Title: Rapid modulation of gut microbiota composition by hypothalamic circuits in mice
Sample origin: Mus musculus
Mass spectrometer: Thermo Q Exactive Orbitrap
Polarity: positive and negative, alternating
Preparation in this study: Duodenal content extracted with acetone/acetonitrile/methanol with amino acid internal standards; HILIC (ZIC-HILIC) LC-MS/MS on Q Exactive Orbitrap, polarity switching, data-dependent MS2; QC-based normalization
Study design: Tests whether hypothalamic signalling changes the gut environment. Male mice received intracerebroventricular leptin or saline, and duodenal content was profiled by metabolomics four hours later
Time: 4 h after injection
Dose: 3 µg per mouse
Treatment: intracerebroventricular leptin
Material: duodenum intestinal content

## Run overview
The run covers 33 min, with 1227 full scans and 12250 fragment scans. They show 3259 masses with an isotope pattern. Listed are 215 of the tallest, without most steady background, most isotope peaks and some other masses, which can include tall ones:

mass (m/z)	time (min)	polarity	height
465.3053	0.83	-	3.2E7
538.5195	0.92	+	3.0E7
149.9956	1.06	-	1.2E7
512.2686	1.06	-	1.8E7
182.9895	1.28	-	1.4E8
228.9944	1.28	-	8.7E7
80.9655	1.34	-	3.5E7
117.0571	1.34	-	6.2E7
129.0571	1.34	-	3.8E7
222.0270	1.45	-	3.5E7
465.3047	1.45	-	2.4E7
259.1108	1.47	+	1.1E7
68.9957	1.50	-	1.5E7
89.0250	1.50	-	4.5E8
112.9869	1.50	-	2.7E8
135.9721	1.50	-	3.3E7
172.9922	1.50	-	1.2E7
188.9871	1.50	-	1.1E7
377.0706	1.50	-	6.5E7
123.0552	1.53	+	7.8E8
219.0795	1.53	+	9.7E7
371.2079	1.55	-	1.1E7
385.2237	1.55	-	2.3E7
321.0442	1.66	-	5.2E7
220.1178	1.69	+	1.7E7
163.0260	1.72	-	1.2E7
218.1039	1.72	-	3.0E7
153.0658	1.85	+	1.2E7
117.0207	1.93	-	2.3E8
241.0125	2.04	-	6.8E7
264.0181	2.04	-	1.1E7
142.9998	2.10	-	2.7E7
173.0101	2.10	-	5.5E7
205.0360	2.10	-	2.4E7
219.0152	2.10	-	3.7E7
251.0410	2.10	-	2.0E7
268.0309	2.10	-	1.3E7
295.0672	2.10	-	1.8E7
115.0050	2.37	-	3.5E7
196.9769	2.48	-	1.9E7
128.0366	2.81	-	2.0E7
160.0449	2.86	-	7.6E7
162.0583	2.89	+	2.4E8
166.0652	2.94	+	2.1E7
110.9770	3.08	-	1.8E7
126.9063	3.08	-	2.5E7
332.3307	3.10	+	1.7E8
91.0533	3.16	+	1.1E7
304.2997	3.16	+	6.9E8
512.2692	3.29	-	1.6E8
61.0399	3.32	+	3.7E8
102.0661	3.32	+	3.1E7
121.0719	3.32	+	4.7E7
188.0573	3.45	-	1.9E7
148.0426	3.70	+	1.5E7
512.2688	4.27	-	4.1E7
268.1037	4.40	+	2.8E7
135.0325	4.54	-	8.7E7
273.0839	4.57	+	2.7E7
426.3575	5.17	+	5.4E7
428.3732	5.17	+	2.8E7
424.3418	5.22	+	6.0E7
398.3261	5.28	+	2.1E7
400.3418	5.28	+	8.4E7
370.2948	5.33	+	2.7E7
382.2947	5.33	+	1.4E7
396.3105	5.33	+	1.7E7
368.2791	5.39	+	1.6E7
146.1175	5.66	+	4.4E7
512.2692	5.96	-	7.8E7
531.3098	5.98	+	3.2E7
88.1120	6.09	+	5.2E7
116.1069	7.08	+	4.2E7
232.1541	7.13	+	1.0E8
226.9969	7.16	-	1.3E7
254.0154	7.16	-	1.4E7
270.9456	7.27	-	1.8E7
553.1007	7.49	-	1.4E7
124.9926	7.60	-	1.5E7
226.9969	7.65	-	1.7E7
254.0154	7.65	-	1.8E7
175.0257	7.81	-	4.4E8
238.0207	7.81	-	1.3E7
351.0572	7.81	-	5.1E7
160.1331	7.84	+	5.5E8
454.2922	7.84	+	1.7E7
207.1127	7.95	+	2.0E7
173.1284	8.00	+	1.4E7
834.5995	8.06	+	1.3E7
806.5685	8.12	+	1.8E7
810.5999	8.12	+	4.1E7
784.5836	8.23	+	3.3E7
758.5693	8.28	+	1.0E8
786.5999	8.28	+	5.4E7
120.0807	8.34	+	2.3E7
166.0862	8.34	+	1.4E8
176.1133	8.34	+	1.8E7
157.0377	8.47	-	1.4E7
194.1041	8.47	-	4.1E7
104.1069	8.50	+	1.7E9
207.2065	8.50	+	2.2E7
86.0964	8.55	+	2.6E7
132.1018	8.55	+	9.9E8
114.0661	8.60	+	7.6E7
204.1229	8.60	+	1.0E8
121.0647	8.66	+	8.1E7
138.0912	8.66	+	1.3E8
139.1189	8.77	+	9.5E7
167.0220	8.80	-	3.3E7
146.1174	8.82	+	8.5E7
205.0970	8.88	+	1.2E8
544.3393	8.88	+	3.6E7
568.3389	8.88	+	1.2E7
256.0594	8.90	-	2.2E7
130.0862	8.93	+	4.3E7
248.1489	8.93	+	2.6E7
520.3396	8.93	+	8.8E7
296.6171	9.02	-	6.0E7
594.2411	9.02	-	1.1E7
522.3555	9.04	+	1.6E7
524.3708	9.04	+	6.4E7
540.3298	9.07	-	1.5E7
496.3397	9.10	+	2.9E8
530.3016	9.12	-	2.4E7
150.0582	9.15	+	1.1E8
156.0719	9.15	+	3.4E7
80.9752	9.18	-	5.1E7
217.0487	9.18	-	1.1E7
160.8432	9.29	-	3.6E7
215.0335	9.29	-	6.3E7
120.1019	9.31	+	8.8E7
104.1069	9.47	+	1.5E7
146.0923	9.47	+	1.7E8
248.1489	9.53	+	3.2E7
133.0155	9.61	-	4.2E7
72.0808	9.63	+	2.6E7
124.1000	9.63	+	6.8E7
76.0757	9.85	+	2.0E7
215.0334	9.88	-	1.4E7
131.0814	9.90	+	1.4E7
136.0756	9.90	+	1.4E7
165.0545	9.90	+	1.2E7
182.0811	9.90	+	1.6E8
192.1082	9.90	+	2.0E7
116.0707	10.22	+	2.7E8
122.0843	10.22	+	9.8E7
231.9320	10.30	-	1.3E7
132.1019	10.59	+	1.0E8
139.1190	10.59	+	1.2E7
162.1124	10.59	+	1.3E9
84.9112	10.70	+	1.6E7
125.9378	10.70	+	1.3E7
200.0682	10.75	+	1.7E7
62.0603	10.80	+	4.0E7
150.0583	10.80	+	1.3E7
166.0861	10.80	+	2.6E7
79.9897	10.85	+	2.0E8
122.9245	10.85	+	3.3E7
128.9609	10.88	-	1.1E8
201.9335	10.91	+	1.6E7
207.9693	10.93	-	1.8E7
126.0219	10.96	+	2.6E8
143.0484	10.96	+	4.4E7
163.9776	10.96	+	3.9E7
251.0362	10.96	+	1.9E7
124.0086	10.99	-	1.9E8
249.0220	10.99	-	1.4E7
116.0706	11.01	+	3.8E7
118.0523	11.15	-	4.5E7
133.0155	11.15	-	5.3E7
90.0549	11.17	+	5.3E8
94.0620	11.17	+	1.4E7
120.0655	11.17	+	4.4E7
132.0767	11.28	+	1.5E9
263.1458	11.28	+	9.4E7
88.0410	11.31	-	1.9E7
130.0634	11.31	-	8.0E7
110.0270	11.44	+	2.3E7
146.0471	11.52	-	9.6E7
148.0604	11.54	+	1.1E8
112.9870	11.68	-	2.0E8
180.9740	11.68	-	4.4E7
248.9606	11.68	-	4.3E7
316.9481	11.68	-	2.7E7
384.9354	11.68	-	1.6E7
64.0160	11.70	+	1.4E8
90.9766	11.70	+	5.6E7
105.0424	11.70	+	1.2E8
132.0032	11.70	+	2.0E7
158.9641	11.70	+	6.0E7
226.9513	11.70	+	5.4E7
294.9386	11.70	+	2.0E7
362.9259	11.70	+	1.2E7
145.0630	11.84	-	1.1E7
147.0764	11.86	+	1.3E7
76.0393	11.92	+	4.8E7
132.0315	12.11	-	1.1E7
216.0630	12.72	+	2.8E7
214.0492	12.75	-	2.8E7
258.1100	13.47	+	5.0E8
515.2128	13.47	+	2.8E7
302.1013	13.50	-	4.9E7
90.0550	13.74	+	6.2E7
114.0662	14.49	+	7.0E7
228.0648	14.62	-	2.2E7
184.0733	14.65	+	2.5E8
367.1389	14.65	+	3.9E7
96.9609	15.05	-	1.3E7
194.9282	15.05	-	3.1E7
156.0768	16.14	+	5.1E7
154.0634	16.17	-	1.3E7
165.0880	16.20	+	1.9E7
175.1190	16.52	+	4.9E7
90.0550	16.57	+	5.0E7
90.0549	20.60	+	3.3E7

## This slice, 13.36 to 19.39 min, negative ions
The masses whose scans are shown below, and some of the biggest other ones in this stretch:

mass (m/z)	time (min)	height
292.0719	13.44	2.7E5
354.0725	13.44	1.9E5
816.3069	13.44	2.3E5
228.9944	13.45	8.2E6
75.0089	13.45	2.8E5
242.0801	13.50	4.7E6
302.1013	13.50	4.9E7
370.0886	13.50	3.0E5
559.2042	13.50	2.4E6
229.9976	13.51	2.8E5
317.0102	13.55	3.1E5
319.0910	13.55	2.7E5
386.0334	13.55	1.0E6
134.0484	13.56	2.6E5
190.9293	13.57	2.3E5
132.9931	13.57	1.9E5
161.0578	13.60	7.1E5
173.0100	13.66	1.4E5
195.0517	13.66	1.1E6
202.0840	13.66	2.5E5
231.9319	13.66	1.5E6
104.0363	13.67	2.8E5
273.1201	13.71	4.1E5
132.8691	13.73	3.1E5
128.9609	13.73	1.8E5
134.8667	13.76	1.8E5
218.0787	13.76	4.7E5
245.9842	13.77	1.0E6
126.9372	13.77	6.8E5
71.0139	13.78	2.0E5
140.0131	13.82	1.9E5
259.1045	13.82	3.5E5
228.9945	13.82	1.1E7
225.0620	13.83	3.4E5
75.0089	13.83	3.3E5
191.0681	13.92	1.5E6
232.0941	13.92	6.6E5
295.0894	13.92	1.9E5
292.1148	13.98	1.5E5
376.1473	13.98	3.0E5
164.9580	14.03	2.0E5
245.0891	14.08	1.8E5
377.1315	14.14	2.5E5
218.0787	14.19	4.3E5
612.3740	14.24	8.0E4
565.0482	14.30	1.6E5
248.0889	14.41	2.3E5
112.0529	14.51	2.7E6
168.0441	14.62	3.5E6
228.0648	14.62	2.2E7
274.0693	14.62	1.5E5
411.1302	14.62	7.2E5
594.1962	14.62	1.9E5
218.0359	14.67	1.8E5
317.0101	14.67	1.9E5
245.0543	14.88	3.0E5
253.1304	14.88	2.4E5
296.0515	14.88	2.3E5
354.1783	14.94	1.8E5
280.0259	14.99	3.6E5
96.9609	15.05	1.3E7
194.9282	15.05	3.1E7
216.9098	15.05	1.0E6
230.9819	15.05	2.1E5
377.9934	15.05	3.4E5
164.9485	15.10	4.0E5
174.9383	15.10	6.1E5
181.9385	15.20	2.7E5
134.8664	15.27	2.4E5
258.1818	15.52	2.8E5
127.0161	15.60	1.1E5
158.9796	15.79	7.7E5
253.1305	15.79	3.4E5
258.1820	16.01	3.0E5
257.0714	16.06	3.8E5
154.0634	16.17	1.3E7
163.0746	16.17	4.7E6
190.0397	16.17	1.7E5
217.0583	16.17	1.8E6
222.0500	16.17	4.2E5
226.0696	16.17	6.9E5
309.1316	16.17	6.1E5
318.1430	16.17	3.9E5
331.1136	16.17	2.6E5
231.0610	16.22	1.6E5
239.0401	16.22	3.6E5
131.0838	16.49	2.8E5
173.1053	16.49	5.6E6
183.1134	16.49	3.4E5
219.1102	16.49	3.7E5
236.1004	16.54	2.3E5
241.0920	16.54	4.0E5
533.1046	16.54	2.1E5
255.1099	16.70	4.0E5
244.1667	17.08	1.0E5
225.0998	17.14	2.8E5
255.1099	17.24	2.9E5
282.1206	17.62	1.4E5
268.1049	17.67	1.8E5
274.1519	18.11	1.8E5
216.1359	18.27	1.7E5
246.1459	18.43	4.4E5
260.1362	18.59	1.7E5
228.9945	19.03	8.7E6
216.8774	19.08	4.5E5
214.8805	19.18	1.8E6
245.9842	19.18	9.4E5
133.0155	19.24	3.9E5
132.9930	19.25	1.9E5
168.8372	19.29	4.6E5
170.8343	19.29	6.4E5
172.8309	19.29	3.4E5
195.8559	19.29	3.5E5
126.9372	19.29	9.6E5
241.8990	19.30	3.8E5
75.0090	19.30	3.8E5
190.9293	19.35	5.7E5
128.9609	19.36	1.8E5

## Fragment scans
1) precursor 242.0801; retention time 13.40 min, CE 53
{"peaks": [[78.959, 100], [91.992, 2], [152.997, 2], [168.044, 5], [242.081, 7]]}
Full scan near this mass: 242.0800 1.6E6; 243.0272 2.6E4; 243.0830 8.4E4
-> C7H17NO6P-; most likely C7H18NO6P as [M-H]-. No structure assigned. Confidence 1.00. Likely class: Organic phosphoric acids and derivatives.
Fragment ions: 242.081 C7H17NO6P- precursor; 168.044 C4H11NO4P- (loss of C3H6O2); 78.959 O3P- (loss of C7H17NO3)

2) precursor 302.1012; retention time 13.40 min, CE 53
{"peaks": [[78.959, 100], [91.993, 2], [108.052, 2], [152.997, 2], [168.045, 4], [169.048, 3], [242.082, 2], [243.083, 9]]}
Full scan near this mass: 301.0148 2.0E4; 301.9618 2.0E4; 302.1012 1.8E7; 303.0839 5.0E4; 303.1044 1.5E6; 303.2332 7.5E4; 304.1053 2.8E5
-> C9H21NO8P-; most likely C7H18NO6P as [M+CH3COO]-. No structure assigned. This ion alone may not settle the call. Confidence 0.84.
Fragment ions: 78.959 O3P-

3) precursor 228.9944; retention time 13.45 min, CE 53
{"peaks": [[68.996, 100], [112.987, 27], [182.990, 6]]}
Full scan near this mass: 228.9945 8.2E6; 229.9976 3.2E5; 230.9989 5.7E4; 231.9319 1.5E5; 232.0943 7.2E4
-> Ion formula probably C4H3F6O4-. Confidence 0.84.
Fragment ions: 182.990 C3HF6O2- (loss of CH2O2); 68.996 CF3- (loss of C3H3F3O4)

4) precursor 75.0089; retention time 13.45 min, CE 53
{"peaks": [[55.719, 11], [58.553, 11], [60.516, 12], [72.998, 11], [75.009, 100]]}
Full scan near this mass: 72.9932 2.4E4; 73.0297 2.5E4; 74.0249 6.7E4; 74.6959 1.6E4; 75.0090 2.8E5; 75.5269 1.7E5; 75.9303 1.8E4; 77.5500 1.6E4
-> Ion formula probably C2H3O3-. Possibly formed in the source.

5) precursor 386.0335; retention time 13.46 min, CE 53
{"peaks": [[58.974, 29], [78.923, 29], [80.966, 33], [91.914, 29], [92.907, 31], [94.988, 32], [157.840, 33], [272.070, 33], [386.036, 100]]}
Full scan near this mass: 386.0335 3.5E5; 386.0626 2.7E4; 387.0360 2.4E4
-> Reads as inorganic or metal-containing ion. Confidence 0.65.

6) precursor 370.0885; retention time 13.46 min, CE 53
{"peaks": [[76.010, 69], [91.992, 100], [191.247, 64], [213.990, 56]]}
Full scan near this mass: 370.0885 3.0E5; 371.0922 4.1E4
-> Ion formula probably C10H22NNaO10P-. This ion alone may not settle the call. Much of the strong signal is not assigned to this ion.

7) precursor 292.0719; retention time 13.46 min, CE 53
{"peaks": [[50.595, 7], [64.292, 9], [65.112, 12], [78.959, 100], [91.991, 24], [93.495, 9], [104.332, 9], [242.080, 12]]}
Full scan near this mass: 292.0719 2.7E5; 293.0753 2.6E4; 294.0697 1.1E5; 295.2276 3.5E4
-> [M+Cl]- of C8H20NO6P, probably Glycero-3-phosphocholine, C[N+](C)(C)CCOP(=O)([O-])OCC(O)CO. Confidence 0.87.
Candidates for C8H20NO6P [M+Cl]-, with the chance of each: Glycero-3-phosphocholine, C[N+](C)(C)CCOP(=O)([O-])OCC(O)CO 0.87; something else 0.13

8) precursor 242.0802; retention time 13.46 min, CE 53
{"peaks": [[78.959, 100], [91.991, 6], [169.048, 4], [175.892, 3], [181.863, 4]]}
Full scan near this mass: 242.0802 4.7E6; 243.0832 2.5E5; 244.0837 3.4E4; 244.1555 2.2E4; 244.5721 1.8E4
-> Appears at about the same time as scan 2, and the two masses fit one molecule, C7H18NO6P, as [M+CH3COO]- there and [M-H]- here. So this ion is probably C7H17NO6P-.
Fragment ions: 78.959 O3P- (loss of C7H17NO3)

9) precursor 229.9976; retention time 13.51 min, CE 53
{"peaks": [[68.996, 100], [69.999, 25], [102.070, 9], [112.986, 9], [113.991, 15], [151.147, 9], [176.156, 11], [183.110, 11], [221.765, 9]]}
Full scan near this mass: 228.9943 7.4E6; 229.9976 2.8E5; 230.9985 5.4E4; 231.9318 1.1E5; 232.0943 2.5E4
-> Ion formula probably C4H3F6O4-. What was isolated is the M+1 isotope of that ion. Confidence 0.78.

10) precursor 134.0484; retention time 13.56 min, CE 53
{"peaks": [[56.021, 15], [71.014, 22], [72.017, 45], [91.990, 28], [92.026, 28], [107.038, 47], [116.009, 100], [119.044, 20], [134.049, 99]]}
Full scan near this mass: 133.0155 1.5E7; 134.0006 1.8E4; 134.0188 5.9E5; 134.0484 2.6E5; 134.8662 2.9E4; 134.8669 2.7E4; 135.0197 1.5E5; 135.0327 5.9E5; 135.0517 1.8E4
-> Mass differences fit HCN to 107.038. The spectrum may be mixed.

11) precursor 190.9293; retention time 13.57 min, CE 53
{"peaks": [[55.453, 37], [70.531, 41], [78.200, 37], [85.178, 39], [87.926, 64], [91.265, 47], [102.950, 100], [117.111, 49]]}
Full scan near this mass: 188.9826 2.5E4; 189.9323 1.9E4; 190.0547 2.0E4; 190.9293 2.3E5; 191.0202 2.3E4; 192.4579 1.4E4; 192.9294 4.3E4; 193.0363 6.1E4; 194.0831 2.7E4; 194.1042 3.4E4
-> Reads as inorganic or metal-containing ion. A better scan would help confirm this. Confidence 0.78.

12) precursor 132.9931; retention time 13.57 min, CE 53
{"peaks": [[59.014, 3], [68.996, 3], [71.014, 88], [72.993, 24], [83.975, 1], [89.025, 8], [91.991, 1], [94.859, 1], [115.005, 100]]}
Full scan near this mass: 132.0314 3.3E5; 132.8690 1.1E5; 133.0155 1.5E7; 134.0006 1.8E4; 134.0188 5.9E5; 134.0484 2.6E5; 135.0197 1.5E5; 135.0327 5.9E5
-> Low-mass fragments fit 71.014 C3H3O2-. The spectrum may be mixed.

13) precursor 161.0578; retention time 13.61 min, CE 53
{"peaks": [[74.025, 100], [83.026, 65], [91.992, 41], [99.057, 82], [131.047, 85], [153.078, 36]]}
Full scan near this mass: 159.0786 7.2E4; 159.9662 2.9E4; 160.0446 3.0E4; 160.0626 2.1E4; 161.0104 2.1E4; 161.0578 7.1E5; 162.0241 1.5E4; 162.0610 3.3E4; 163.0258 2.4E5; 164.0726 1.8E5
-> C5H9N2O4-; most likely C5H10N2O4 as [M-H]-. No structure assigned. Confidence 0.73. Likely class: Carboxylic acids and derivatives.
Candidates for C5H10N2O4 [M-H]-, with the chance of each: Glycyl-serine, NCC(=O)NC(CO)C(=O)O 0.07; Serylglycine, NC(CO)C(=O)NCC(=O)O 0.03; something else 0.90
Fragment ions: 99.057 C4H7N2O- (loss of CH2O3); 83.026 C3H3N2O- (loss of C2H6O3); 74.025 C2H4NO2- (loss of C3H5NO2)

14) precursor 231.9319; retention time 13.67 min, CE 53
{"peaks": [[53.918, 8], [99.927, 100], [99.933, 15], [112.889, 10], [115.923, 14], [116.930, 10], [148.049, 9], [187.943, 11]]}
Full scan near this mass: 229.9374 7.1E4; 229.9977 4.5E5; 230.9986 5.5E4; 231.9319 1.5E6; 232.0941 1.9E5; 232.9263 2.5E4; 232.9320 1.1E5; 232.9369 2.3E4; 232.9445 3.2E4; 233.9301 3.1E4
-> Reads as inorganic or metal-containing ion. Confidence 0.80.

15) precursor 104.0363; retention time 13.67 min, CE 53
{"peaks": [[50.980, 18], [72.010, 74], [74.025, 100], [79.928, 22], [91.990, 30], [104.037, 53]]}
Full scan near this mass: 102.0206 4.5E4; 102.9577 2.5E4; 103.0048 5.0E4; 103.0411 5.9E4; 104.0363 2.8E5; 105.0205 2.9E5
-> Mass differences fit CH2O to 74.025, CH4O to 72.010. Low-mass fragments fit 74.025 C2H4NO2-, 72.010 C2H2NO2-.

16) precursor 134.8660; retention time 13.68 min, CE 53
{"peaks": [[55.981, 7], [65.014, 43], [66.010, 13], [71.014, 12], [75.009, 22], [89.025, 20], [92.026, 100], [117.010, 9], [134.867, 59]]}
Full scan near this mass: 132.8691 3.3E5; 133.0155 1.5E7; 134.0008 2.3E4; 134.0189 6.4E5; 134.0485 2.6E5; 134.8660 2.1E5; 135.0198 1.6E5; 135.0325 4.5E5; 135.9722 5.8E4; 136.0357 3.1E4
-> Unassigned. The spectrum may be mixed.

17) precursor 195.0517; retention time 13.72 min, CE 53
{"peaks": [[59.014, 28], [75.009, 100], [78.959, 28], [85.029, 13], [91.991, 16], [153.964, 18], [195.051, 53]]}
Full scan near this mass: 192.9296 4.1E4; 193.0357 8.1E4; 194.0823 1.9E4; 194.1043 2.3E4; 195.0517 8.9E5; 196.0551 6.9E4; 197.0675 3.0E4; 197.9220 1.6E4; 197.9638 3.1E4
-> Ion formula probably C6H11O7-. Confidence 0.89. Likely class: Organooxygen compounds.
Fragment ions: 195.051 C6H11O7- precursor; 85.029 C4H5O2- (loss of C2H6O5); 75.009 C2H3O3- (loss of C4H8O4); 59.014 C2H3O2- (loss of C4H8O5)

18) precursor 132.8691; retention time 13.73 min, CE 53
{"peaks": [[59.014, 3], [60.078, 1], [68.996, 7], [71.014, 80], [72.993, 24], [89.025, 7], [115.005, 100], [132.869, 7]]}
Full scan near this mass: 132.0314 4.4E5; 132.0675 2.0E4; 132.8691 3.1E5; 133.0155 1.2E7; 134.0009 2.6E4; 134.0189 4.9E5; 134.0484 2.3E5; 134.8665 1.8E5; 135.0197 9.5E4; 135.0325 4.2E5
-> Unknown. The spectrum may be mixed.

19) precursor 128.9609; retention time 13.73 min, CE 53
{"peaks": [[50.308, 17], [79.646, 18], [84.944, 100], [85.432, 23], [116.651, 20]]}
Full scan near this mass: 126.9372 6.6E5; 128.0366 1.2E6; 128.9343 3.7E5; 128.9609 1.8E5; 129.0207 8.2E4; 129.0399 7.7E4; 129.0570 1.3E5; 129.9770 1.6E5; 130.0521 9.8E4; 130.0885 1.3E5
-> Reads as inorganic or metal-containing ion. A better scan would help confirm this. Confidence 0.78. The spectrum may be mixed.

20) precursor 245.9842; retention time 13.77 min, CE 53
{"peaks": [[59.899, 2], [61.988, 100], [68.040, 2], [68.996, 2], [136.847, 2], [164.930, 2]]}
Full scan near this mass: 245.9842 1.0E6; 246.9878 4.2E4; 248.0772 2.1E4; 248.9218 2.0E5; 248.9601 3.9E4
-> Candidate ion formulas, none certain: C4H9NO7PS-, score 0.75.

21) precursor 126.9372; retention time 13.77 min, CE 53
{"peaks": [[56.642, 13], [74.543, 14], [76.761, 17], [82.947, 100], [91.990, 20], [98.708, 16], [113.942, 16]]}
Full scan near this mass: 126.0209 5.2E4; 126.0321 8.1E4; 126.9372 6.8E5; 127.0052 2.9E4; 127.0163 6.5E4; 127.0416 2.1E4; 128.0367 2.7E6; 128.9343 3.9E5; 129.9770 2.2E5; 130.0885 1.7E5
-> Reads as inorganic or metal-containing ion. A better scan would help confirm this. Confidence 0.78.

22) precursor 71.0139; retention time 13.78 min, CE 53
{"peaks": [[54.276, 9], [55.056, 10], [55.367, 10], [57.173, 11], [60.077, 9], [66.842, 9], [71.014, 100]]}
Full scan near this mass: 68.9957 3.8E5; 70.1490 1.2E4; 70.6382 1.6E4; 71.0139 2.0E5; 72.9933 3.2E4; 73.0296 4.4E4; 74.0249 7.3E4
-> Ion formula probably C3H3O2-. Possibly formed in the source.

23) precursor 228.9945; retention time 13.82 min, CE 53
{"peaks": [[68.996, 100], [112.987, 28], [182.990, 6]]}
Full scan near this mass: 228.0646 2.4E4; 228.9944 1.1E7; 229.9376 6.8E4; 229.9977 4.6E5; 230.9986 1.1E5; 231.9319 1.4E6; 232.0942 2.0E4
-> Ion formula probably C4H3F6O4-. Confidence 0.84.
Fragment ions: 182.990 C3HF6O2- (loss of CH2O2); 68.996 CF3- (loss of C3H3F3O4)

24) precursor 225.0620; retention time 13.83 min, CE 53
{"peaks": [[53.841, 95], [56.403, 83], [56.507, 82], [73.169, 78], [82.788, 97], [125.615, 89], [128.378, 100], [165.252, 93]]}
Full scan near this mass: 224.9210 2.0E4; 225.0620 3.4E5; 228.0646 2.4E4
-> Ion formula probably C7H13O8-. A better scan would help confirm this. Much of the strong signal is not assigned to this ion.

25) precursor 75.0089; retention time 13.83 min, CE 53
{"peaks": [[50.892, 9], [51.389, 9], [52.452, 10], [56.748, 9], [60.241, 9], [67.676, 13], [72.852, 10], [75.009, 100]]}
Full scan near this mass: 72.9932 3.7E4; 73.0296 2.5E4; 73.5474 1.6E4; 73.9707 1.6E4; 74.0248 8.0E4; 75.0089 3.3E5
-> The ion is C2H3O3-. A better scan would help confirm this.

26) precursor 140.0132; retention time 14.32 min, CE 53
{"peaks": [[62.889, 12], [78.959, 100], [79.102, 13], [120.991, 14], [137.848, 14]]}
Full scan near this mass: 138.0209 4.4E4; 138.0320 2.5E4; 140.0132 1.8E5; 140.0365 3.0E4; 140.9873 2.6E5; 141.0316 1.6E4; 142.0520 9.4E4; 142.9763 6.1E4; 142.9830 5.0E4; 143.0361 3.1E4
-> Reads as inorganic or metal-containing ion. Confidence 0.65.

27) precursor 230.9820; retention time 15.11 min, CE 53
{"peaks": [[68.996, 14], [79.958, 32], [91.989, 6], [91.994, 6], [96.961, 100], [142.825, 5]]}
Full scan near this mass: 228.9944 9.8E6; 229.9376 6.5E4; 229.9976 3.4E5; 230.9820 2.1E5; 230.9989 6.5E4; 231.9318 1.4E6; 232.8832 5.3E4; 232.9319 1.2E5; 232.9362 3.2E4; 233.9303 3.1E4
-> Reads as inorganic or metal-containing ion. Confidence 0.65.

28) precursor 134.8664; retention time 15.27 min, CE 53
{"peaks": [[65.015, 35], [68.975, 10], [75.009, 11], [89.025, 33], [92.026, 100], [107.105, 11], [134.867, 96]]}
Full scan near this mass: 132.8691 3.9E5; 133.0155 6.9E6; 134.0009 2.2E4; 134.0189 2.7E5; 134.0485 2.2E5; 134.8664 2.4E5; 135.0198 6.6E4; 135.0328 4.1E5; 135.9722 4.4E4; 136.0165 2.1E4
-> Not annotated. The spectrum may be mixed.

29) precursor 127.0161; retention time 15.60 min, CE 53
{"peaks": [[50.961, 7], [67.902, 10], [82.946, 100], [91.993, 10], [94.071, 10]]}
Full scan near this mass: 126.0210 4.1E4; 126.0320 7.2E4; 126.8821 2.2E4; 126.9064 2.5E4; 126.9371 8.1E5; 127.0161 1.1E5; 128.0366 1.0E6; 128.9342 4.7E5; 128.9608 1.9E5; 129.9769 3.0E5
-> Reads as inorganic or metal-containing ion. Confidence 0.65. The spectrum may be mixed.

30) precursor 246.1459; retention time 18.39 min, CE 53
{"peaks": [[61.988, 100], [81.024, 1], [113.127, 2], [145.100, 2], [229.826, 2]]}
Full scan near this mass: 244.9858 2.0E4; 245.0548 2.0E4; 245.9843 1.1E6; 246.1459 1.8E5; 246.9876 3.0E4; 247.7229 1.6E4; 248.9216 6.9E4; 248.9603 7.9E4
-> The ion is C10H20N3O4-. Confidence 0.96.

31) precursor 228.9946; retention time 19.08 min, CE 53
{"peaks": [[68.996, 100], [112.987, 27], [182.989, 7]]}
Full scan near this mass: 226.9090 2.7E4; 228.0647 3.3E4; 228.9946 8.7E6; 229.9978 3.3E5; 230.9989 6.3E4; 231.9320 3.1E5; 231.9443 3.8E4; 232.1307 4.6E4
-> Ion formula probably C4H3F6O4-. Confidence 0.84.
Fragment ions: 182.989 C3HF6O2- (loss of CH2O2); 68.996 CF3- (loss of C3H3F3O4)

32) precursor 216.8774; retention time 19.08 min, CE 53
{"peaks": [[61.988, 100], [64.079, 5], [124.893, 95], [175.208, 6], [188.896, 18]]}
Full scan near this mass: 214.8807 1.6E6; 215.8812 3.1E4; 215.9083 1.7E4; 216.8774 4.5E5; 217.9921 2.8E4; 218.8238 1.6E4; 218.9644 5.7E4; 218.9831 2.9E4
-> Reads as inorganic or metal-containing ion. Confidence 0.80.

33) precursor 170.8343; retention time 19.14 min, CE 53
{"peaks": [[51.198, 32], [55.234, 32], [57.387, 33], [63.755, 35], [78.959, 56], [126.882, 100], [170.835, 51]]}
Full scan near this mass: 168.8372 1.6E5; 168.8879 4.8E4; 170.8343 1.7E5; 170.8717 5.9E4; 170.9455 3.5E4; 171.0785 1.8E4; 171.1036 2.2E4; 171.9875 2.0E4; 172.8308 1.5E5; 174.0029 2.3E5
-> Reads as inorganic or metal-containing ion. A better scan would help confirm this. Confidence 0.78.

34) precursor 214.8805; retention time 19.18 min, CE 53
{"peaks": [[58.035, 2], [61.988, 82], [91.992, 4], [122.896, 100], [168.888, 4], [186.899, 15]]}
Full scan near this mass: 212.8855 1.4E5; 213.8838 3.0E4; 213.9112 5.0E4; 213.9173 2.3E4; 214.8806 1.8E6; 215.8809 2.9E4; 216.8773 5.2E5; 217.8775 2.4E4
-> Reads as inorganic or metal-containing ion. Confidence 0.80.

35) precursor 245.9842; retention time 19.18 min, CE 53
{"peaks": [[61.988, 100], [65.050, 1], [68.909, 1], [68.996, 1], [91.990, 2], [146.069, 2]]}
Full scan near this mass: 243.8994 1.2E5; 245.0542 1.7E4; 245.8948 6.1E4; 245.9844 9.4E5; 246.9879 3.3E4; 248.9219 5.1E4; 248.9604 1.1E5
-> Candidate ion formulas, none certain: C4H9NO7PS-, score 0.24.

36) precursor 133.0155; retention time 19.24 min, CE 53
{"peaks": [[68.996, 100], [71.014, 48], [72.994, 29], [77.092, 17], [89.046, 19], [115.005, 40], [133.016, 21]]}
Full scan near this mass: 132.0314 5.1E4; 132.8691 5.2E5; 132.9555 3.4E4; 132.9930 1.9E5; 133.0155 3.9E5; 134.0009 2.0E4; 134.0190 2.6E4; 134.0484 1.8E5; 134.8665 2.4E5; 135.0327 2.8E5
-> Mass differences fit H2O to 115.005. Low-mass fragments fit 72.994 C2HO3-, 71.014 C3H3O2-. The spectrum may be mixed.

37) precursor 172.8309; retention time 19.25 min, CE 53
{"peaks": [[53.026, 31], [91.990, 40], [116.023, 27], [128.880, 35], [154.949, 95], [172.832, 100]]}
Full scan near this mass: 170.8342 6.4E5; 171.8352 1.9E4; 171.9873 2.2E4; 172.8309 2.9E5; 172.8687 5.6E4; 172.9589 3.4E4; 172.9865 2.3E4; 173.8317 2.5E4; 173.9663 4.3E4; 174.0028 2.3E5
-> Reads as inorganic or metal-containing ion. A better scan would help confirm this. Confidence 0.78.

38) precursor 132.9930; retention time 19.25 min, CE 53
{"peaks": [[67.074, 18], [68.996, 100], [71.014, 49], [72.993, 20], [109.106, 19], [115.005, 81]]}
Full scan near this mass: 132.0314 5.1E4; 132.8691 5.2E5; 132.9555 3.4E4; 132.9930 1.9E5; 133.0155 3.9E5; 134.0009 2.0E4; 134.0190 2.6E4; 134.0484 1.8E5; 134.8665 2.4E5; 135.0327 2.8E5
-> Low-mass fragments fit 71.014 C3H3O2-. The spectrum may be mixed.

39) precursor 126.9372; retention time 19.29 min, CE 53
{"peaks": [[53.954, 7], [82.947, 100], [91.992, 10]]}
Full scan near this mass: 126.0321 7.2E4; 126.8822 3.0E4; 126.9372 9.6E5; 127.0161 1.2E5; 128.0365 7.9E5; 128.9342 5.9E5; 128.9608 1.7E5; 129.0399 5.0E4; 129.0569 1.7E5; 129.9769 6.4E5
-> Reads as inorganic or metal-containing ion. A better scan would help confirm this. Confidence 0.78.

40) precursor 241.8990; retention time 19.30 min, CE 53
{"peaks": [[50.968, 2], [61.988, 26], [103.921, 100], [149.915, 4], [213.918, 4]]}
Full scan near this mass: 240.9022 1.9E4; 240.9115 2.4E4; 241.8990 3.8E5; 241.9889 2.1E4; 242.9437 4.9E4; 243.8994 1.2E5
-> Reads as inorganic or metal-containing ion. Confidence 0.80.

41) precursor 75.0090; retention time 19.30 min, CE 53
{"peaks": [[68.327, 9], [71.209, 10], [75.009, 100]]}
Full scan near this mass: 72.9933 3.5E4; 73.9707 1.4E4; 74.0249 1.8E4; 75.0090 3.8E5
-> The ion is C2H3O3-. A better scan would help confirm this.

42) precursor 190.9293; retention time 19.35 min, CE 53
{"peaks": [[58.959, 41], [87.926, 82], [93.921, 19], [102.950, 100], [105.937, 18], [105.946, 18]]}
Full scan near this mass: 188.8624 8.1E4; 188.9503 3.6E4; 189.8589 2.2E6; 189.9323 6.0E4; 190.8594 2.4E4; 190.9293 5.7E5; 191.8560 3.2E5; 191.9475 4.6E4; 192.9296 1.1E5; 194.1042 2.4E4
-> Reads as inorganic or metal-containing ion. Confidence 0.80.

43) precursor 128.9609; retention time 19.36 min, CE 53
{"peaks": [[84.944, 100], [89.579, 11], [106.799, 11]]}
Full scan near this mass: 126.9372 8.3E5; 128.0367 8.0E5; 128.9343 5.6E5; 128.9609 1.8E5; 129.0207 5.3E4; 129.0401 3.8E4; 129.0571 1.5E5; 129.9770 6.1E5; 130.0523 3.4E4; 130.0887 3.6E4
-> Reads as inorganic or metal-containing ion. A better scan would help confirm this. Confidence 0.78. The spectrum may be mixed.

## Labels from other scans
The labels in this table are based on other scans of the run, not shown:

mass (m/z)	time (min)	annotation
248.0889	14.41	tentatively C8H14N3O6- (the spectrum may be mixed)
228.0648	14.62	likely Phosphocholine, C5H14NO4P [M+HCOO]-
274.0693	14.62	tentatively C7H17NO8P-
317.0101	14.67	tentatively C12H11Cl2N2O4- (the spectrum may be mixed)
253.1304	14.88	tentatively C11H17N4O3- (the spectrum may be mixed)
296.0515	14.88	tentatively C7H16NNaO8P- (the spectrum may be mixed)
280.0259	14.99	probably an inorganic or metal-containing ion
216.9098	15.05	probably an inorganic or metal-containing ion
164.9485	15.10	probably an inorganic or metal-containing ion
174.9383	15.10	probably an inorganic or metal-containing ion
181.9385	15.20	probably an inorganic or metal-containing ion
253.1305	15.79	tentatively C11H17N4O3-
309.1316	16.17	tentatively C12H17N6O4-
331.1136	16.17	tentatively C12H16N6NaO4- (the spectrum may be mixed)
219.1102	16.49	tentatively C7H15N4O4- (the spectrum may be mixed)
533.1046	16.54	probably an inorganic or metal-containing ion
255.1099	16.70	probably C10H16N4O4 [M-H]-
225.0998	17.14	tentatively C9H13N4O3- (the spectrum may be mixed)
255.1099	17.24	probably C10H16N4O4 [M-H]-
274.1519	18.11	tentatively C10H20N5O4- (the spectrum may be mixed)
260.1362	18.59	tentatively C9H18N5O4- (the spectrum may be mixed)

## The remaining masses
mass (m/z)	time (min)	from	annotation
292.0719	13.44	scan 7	likely Glycero-3-phosphocholine, C8H20NO6P [M+Cl]-
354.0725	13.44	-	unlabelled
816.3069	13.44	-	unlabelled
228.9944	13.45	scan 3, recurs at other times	tentatively C4H3F6O4- (perhaps background, or a peak's tail)
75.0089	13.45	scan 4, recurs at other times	tentatively C2H3O3- (perhaps background, or a peak's tail)
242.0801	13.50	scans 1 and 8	probably C7H18NO6P [M-H]-
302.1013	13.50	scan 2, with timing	probably [M+HCOO]- of the molecule that gives 292.0719 (likely Glycero-3-phosphocholine)
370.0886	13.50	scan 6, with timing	tentatively C10H22NNaO10P- (the spectrum may be mixed), though it may just be [M+CF3COO]- of the molecule that gives 292.0719 (likely Glycero-3-phosphocholine)
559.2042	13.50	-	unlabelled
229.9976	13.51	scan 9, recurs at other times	perhaps an isotope peak of C4H3F6O4- (perhaps background, or a peak's tail)
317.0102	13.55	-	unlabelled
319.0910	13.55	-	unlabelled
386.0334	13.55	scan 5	probably an inorganic or metal-containing ion
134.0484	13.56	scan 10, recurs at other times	unlabelled (perhaps background, or a peak's tail)
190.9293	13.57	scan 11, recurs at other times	probably an inorganic or metal-containing ion (perhaps background, or a peak's tail)
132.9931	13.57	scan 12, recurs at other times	unlabelled (perhaps background, or a peak's tail)
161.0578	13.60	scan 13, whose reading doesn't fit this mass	unlabelled
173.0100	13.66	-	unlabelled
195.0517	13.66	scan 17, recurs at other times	tentatively C6H11O7- (perhaps background, or a peak's tail)
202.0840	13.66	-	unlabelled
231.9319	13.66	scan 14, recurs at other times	probably an inorganic or metal-containing ion (perhaps background, or a peak's tail)
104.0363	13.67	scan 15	unlabelled
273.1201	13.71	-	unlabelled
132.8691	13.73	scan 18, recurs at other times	unlabelled (perhaps background, or a peak's tail)
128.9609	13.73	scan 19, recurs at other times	probably an inorganic or metal-containing ion (perhaps background, or a peak's tail)
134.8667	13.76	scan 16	unlabelled
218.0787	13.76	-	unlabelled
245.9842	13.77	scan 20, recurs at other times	unlabelled (perhaps background, or a peak's tail)
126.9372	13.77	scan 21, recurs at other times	probably an inorganic or metal-containing ion (perhaps background, or a peak's tail)
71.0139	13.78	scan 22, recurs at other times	tentatively C3H3O2- (perhaps background, or a peak's tail)
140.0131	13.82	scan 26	probably an inorganic or metal-containing ion
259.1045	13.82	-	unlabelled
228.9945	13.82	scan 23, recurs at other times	tentatively C4H3F6O4- (perhaps background, or a peak's tail)
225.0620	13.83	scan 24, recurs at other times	tentatively C7H13O8- (the spectrum may be mixed) (perhaps background, or a peak's tail)
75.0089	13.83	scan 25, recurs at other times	probably C2H3O3- (perhaps background, or a peak's tail)
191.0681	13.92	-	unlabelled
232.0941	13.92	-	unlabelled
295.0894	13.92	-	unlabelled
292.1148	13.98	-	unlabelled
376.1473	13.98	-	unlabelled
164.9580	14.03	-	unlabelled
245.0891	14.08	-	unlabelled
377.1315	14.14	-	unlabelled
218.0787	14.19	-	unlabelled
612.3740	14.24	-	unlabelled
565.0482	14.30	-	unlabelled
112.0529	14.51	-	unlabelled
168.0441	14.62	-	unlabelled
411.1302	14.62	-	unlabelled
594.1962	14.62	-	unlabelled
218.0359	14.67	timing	probably [M+Cl]- of the molecule that gives 228.0648 (likely Phosphocholine)
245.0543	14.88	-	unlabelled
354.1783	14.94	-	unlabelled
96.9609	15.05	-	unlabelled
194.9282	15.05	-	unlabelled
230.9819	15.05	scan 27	probably an inorganic or metal-containing ion
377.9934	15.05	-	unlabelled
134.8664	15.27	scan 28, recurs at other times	unlabelled (perhaps background, or a peak's tail)
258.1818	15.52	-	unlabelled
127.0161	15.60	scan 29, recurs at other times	probably an inorganic or metal-containing ion (perhaps background, or a peak's tail)
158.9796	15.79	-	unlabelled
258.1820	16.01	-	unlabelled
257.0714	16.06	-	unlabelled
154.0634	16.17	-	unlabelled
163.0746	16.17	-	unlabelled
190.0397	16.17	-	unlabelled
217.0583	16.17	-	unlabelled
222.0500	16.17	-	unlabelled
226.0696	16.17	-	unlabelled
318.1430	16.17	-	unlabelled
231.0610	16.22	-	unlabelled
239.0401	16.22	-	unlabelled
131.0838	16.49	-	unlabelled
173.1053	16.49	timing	probably [M-H]- of the molecule that gives 219.1102 (tentatively C6H14N4O2)
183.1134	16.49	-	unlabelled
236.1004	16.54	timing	probably [M+NO3]- of the molecule that gives 219.1102 (tentatively C6H14N4O2)
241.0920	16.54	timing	probably [M-H+HCOONa]- of the molecule that gives 219.1102 (tentatively C6H14N4O2)
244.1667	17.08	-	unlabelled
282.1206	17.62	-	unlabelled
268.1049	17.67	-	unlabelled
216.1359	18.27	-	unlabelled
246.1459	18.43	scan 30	C10H20N3O4-
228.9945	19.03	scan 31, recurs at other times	tentatively C4H3F6O4- (perhaps background, or a peak's tail)
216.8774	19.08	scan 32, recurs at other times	probably an inorganic or metal-containing ion (perhaps background, or a peak's tail)
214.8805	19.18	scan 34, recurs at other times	probably an inorganic or metal-containing ion (perhaps background, or a peak's tail)
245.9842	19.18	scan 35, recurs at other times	unlabelled (perhaps background, or a peak's tail)
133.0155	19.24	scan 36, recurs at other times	unlabelled (perhaps background, or a peak's tail)
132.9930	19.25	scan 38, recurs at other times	unlabelled (perhaps background, or a peak's tail)
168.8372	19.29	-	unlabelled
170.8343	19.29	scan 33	probably an inorganic or metal-containing ion
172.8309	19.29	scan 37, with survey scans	probably an isotope peak of 170.8343
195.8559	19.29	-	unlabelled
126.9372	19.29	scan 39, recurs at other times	probably an inorganic or metal-containing ion (perhaps background, or a peak's tail)
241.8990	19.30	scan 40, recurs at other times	probably an inorganic or metal-containing ion (perhaps background, or a peak's tail)
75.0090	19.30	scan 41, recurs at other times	probably C2H3O3- (perhaps background, or a peak's tail)
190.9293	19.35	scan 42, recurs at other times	probably an inorganic or metal-containing ion (perhaps background, or a peak's tail)
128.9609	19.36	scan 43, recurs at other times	probably an inorganic or metal-containing ion (perhaps background, or a peak's tail)

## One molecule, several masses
- At 13.44 min, 2 masses probably come from one molecule, likely Glycero-3-phosphocholine (C8H20NO6P): 292.0719 [M+Cl]- and 302.1013 [M+HCOO]-.
- At 14.62 min, 2 masses probably come from one molecule, likely Phosphocholine (C5H14NO4P): 228.0648 [M+HCOO]- and 218.0359 [M+Cl]-.
- At 16.49 min, 4 masses probably come from one molecule, C6H14N4O2: 219.1102 [M+HCOO]-, 173.1053 [M-H]-, 236.1004 [M+NO3]- and 241.0920 [M-H+HCOONa]-.